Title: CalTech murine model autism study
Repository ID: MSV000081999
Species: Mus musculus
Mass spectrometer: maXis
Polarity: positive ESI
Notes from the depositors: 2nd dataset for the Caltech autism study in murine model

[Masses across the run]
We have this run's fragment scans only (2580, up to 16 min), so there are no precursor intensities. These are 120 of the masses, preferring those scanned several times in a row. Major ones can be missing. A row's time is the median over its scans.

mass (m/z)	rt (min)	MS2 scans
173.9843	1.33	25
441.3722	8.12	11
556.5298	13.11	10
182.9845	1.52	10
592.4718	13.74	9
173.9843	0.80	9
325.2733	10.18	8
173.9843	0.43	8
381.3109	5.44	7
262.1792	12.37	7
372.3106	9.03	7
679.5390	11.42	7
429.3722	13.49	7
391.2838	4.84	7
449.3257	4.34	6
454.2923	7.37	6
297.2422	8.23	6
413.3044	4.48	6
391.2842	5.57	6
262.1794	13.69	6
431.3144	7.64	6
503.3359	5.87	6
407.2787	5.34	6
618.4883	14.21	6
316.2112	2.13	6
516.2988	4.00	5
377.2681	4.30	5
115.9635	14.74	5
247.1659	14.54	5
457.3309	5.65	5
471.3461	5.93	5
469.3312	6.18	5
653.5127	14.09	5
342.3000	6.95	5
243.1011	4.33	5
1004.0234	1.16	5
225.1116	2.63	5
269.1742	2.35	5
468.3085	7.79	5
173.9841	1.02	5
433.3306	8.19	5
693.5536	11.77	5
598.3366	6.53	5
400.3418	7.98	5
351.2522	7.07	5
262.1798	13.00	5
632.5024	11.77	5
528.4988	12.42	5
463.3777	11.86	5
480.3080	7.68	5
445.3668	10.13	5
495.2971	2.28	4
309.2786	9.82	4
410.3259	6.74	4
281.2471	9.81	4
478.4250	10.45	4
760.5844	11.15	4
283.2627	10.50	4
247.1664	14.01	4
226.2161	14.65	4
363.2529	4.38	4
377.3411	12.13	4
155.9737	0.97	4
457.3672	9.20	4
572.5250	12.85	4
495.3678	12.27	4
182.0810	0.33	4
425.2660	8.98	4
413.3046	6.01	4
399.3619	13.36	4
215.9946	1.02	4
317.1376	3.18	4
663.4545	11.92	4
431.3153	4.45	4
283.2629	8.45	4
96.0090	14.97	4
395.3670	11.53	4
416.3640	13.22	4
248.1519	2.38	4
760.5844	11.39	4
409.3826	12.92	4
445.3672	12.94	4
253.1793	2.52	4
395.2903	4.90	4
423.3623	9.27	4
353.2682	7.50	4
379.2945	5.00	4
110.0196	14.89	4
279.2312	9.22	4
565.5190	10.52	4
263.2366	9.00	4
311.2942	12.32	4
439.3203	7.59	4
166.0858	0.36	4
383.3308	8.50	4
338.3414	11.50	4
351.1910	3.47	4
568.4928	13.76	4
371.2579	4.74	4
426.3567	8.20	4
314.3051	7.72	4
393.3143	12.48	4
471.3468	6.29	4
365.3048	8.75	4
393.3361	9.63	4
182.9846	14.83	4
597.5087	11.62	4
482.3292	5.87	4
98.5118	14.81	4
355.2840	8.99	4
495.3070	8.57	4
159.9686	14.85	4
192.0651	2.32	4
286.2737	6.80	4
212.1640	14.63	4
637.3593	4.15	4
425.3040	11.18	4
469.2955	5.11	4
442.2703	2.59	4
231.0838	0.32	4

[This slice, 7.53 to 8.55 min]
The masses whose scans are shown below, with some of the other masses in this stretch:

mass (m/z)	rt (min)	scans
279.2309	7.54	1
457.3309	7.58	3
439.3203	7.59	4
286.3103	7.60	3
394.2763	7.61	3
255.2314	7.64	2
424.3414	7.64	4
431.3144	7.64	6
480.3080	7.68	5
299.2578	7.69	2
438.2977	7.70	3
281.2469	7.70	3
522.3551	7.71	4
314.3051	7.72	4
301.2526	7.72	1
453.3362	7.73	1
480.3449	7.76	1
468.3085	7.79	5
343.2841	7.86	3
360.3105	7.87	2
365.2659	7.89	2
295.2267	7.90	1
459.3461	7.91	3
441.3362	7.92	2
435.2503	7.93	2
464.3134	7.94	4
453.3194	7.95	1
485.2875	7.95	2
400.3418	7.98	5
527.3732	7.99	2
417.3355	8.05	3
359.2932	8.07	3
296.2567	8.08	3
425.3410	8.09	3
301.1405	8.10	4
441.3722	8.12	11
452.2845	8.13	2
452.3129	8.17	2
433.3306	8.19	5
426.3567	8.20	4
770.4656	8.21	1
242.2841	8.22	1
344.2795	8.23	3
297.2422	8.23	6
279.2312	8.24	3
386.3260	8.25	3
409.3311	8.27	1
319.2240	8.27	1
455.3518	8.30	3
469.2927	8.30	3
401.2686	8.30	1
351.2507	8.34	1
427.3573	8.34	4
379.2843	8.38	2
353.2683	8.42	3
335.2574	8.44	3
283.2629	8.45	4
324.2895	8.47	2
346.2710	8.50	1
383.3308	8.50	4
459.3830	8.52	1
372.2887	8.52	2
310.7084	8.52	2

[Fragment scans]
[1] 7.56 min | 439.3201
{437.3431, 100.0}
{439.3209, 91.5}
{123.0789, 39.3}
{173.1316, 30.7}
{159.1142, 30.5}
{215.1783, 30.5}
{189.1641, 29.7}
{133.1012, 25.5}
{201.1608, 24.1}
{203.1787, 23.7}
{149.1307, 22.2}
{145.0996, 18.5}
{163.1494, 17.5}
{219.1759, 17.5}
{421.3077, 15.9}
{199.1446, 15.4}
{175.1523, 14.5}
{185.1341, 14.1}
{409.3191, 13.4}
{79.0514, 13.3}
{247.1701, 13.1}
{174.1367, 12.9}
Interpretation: The ion is C29H43O3+.

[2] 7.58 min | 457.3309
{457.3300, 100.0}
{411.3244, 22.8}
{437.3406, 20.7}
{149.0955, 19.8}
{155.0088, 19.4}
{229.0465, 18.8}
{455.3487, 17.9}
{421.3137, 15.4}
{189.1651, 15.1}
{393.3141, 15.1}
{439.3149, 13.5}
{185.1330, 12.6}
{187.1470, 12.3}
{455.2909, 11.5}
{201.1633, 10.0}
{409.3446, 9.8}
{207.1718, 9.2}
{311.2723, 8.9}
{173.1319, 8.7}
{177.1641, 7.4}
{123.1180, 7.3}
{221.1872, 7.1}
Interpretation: The ion is C29H45O4+. This scan alone may not settle the call.

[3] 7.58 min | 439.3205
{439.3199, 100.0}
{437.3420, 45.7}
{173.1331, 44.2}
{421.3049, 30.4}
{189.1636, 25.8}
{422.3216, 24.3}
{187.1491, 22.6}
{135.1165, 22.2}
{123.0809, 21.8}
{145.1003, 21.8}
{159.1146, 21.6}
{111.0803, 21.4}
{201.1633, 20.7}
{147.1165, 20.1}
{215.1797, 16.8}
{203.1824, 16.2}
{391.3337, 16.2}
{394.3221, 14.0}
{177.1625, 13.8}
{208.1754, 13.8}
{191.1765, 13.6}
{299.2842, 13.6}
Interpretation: The ion is C29H43O3+.

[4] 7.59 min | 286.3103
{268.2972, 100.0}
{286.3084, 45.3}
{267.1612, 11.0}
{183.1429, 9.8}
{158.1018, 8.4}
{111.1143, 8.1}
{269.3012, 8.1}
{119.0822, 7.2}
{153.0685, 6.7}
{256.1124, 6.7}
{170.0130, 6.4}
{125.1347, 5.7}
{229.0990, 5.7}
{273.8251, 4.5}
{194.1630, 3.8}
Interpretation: Ion formula probably C18H40NO+. This scan alone may not settle the call.

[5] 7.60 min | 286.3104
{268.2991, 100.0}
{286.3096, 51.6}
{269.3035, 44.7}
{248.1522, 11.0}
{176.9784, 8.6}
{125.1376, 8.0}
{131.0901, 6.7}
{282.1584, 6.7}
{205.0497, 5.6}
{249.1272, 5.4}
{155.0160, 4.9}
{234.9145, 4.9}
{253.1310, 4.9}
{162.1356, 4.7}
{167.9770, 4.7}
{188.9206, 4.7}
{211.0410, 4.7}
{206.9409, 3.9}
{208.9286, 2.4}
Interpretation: Probably SPB 18:0;O, C18H39NO, as [M+H]+. Confidence 0.77.
Fragment ions:
- 268.2991 C18H38N+
- 286.3096 C18H40NO+ precursor

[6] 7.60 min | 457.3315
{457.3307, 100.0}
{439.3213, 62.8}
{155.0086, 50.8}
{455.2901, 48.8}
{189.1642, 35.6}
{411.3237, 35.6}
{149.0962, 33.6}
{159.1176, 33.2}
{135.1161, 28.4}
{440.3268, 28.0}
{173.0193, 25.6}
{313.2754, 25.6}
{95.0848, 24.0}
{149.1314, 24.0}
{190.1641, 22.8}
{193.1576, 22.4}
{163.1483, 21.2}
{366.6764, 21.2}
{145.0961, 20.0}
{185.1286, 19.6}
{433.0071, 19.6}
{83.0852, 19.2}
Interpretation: Ion formula probably C29H45O4+.

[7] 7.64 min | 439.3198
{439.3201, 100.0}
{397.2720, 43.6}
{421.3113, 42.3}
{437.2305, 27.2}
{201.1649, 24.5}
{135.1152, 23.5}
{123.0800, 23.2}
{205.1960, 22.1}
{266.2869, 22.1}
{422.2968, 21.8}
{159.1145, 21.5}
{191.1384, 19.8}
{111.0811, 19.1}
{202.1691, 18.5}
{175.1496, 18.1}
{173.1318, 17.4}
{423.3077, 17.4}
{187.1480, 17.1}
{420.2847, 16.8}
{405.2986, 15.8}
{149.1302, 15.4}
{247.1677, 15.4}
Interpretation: Ion formula probably C29H43O3+.

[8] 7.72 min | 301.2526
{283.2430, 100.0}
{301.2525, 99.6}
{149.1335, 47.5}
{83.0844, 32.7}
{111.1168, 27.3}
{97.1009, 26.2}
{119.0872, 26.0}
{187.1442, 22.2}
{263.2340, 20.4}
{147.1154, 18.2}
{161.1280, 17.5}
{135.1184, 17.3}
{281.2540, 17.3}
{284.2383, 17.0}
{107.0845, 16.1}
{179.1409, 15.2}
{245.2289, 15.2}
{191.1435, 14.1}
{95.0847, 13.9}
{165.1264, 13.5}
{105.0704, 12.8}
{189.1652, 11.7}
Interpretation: Ion formula probably C21H33O+. This scan alone may not settle the call.

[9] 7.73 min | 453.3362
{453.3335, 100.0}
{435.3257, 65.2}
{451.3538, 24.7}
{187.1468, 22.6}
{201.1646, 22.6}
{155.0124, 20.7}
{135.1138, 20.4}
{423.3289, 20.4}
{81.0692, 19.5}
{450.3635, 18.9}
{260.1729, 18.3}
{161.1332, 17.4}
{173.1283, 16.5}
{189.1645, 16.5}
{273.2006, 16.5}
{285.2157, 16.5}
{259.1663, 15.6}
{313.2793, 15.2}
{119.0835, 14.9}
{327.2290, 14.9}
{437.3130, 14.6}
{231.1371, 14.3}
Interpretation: Ion formula probably C30H45O3+.

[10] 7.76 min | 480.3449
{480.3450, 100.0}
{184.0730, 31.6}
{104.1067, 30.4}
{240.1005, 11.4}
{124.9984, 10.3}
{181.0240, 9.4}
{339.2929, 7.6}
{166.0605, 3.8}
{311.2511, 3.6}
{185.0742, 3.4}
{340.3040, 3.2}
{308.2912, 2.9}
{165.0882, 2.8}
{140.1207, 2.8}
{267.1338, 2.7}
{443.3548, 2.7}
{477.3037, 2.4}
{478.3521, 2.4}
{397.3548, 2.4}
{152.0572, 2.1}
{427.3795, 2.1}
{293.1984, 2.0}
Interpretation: Ion formula probably C24H51NO6P+. This scan alone may not settle the call. Confidence 0.90.
Fragment ions:
- 104.1067 C5H14NO+
- 184.0730 C5H15NO4P+
- 480.3450 C24H51NO6P+ precursor

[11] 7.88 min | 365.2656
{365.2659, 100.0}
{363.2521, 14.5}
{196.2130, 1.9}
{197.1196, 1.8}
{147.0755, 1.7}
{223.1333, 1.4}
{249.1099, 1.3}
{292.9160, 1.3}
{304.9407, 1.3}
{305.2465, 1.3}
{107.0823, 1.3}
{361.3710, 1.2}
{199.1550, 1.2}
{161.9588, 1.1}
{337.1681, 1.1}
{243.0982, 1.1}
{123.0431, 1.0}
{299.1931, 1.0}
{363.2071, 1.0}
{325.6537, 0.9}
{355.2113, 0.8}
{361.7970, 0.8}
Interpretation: The ion is C20H38NaO4+. Another ion of the same compound would help confirm this.

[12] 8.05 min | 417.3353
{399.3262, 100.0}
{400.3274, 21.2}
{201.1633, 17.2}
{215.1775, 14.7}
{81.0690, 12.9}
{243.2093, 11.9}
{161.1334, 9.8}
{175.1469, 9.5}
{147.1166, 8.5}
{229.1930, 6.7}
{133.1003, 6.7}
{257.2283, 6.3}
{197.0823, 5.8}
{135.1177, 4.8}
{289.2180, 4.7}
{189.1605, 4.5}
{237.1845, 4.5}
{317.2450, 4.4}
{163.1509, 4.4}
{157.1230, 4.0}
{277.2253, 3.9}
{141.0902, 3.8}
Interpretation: The ion is C27H45O3+.

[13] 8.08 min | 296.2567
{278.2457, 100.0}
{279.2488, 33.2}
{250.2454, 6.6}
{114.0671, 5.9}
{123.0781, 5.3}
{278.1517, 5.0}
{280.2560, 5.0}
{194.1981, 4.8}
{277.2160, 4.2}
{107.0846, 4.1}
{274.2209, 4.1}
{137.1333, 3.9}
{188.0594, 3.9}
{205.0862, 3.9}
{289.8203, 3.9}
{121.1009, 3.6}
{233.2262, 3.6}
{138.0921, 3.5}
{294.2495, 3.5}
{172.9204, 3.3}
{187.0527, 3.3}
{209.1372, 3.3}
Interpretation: The ion is C18H34NO2+. This scan alone may not settle the call.

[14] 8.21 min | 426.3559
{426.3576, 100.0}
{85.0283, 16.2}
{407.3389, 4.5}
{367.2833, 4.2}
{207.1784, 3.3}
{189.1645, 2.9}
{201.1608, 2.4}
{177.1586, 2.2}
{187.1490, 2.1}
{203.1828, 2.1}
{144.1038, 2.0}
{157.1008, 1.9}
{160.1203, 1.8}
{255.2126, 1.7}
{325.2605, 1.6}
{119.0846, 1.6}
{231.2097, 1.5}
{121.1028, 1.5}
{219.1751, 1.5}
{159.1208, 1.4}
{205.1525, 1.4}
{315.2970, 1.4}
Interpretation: The ion is C25H48NO4+. This scan alone may not settle the call. Confidence 0.95.
Fragment ions:
- 85.0283 C4H5O2+
- 119.0846 C9H11+
- 157.1008 C12H13+
- 231.2097 C17H27+
- 367.2833 C22H39O4+
- 407.3389 C25H45NO3+•
- 426.3576 C25H48NO4+ precursor

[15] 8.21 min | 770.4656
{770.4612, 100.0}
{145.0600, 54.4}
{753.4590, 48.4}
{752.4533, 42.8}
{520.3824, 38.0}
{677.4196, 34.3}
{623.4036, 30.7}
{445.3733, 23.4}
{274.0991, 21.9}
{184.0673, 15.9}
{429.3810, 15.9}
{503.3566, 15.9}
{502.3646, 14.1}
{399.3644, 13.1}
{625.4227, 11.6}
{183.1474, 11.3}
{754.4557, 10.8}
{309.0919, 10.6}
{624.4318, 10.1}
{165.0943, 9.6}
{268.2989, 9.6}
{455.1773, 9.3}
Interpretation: Neutral losses: H2O to 752.4533. Small ions: 145.0600 C5H9N2O3+.

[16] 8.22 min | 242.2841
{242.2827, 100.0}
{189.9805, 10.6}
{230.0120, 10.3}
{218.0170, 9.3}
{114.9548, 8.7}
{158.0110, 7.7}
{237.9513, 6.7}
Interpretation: Ion formula probably C16H36N+.

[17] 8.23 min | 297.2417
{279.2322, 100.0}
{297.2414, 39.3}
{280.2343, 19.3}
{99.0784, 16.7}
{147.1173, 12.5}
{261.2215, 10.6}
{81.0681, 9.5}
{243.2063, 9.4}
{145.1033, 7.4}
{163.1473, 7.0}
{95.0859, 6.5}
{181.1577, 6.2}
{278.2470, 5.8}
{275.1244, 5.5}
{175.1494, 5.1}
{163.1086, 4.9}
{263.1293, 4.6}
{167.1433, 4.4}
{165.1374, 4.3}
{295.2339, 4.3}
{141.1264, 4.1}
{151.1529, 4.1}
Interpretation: The ion is C18H33O3+. This scan alone may not settle the call.

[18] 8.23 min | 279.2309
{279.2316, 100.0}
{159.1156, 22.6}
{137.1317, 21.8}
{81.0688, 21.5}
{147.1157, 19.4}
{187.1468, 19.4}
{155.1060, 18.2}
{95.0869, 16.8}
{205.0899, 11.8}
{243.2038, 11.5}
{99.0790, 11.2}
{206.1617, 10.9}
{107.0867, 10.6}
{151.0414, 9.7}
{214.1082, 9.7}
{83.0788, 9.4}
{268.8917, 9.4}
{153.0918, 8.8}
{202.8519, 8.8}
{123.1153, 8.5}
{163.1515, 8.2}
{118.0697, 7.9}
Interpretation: Ion formula probably C18H31O2+.

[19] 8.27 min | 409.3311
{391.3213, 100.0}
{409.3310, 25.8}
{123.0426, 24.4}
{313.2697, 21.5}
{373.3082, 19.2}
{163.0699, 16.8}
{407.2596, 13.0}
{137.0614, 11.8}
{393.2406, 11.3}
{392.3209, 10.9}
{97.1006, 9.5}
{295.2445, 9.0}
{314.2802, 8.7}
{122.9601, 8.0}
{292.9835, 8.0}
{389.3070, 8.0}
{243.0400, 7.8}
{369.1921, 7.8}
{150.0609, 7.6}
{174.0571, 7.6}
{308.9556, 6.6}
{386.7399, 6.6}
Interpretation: Ion formula probably C25H45O4+.

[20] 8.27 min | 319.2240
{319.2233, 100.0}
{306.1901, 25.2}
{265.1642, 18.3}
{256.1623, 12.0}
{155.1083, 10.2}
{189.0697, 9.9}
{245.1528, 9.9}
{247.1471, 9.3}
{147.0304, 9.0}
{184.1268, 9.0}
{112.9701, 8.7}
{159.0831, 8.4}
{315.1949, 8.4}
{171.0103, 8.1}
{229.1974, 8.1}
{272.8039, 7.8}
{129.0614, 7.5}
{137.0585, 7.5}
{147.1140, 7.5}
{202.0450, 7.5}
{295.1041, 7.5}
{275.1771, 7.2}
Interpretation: The ion is C18H32NaO3+. Another ion of the same compound would help confirm this.

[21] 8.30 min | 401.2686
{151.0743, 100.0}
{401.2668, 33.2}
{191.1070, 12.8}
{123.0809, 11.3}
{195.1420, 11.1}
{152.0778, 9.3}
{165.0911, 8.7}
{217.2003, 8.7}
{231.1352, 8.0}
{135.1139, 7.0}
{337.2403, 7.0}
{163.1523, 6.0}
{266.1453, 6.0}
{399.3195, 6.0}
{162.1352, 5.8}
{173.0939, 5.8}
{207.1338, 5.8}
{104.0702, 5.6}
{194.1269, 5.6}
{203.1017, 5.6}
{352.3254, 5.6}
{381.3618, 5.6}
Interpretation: C25H37O4+; most likely C25H36O4 as [M+H]+. No structure assigned. Confidence 0.83.
Chance of each structure for C25H36O4 [M+H]+:
- 11'-carboxy-gamma-tocotrienol, CC(=CCCC1(C)CCc2cc(O)c(C)c(C)c2O1)CCC=C(C)CCC(=O)O (0.38)
- something else (0.62)
Fragment ions:
- 123.0809 C8H11O+
- 151.0743 C9H11O2+
- 165.0911 C10H13O2+
- 191.1070 C12H15O2+
- 401.2668 C25H37O4+ precursor

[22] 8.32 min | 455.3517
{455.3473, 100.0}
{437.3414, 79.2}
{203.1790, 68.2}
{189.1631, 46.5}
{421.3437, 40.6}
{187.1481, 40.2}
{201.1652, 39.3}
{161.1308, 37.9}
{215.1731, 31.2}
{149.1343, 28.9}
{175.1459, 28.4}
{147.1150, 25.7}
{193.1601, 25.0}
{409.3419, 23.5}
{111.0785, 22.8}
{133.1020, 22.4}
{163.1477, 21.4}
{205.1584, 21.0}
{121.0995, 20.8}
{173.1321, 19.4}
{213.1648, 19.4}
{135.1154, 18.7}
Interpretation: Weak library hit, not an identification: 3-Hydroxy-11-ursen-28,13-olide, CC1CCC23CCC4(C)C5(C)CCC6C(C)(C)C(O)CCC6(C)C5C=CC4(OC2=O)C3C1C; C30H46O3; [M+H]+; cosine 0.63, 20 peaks. Formula candidates: C30H47O3+ 0.91. Assuming C30H47O3+: assigned ions: 437.3414 C30H45O2+, 205.1584 C14H21O+, 203.1790 C15H23+, 189.1631 C14H21+, 187.1481 C14H19+, 173.1321 C13H17+, 163.1477 C12H19+. Neutral losses: H2O to 437.3414.

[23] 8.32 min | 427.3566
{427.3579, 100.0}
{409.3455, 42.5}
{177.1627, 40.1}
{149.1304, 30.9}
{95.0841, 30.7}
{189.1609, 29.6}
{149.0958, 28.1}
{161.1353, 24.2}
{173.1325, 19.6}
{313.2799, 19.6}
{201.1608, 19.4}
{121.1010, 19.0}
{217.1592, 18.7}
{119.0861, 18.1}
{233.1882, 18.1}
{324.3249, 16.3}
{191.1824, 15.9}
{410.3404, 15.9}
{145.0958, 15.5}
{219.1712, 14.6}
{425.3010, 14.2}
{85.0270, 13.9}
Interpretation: Neutral losses: H2O to 409.3455. Small ions: 173.1325 C13H17+, 149.0958 C10H13O+, 121.1010 C9H13+.

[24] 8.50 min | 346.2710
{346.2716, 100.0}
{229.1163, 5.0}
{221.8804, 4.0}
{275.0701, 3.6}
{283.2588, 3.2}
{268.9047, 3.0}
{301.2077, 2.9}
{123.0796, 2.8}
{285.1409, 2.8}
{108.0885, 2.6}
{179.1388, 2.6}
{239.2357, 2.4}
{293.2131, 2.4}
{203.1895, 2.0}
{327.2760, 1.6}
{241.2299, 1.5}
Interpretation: The ion is C20H37NNaO2+. Another ion of the same compound would help confirm this.

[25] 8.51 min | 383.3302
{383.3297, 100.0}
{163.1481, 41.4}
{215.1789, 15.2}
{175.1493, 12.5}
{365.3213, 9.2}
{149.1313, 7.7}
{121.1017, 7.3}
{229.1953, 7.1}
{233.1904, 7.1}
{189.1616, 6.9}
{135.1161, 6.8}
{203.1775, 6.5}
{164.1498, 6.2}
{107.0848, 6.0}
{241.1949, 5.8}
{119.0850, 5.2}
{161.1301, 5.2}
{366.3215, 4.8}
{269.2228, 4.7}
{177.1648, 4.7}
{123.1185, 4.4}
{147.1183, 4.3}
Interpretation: C27H43O+; most likely C27H42O as [M+H]+. No structure assigned. Confidence 0.70.
Fragment ions:
- 107.0848 C8H11+
- 119.0850 C9H11+
- 121.1017 C9H13+
- 135.1161 C10H15+
- 149.1313 C11H17+
- 163.1481 C12H19+
- 215.1789 C16H23+
- 229.1953 C17H25+
- 241.1949 C18H25+
- 383.3297 C27H43O+ precursor

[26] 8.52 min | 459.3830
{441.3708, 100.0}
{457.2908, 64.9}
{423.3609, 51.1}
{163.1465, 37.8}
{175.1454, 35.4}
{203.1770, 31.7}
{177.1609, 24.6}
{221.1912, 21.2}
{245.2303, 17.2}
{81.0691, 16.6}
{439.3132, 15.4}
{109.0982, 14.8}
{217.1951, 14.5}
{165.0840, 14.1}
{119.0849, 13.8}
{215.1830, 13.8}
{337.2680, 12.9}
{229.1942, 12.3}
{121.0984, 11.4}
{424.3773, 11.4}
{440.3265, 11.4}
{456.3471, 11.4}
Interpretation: C30H51O3+; most likely C30H50O3 as [M+H]+. No structure assigned. Much of the strong signal is not assigned to this ion.

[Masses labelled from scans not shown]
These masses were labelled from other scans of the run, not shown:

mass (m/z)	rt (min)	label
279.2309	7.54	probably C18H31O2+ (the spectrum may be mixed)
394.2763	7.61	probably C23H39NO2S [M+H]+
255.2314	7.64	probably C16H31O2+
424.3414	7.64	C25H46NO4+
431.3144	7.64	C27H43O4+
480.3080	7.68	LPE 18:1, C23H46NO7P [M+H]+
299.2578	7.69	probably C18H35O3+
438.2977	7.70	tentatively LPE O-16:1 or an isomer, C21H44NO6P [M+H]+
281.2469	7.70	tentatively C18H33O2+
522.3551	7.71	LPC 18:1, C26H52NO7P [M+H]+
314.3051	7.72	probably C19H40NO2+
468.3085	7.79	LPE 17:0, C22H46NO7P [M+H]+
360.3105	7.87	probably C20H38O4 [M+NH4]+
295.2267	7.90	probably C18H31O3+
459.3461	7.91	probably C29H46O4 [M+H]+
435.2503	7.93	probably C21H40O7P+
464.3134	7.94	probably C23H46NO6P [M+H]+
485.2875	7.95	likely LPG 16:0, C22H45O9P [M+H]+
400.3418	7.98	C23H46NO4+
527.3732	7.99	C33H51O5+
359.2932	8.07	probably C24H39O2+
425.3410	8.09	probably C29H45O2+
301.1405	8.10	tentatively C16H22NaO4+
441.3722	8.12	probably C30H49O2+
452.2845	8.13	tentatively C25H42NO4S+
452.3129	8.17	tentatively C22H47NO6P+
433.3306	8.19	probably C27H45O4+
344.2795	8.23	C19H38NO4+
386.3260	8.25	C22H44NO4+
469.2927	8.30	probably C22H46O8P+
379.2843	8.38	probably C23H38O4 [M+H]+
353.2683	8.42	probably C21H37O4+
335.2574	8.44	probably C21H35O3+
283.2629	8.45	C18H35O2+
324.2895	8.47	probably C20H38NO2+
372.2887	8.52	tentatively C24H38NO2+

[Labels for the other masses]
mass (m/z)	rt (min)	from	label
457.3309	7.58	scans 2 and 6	probably C29H45O4+
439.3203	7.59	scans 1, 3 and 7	probably C29H43O3+
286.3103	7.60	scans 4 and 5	likely SPB 18:0;O, C18H39NO [M+H]+
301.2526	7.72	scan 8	tentatively C21H33O+
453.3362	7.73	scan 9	tentatively C30H45O3+
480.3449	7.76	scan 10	tentatively C24H51NO6P+
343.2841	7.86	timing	probably [M+H]+ of the molecule that gives 360.3105 (C20H38O4)
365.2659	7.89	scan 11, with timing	probably [M+Na]+ of the molecule that gives 360.3105 (C20H38O4)
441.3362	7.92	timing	probably [M+H-H2O]+ of the molecule that gives 459.3461 (C29H46O4)
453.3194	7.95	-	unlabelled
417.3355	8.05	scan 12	probably C27H45O3+
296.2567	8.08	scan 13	probably C18H34NO2+
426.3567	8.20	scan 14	probably C25H48NO4+
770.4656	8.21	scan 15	unlabelled
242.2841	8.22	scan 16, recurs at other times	tentatively C16H36N+ (perhaps background, or a peak's tail)
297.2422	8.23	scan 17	probably C18H33O3+
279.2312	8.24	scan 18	tentatively C18H31O2+
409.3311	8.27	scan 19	tentatively C25H45O4+
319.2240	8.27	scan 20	probably C18H32NaO3+
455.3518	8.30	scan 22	unlabelled
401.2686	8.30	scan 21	probably C25H36O4 [M+H]+
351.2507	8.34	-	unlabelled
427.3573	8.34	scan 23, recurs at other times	unlabelled (perhaps background, or a peak's tail)
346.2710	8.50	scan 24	probably C20H37NNaO2+
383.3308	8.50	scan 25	probably C27H42O [M+H]+
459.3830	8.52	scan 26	probably C30H50O3 [M+H]+ (the spectrum may be mixed)
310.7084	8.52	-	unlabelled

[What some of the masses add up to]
- At 7.87 min, 3 masses probably come from one molecule, C20H38O4: 360.3105 [M+NH4]+, 343.2841 [M+H]+ and 365.2659 [M+Na]+.
- At 7.91 min, 2 masses probably come from one molecule, C29H46O4: 459.3461 [M+H]+ and 441.3362 [M+H-H2O]+.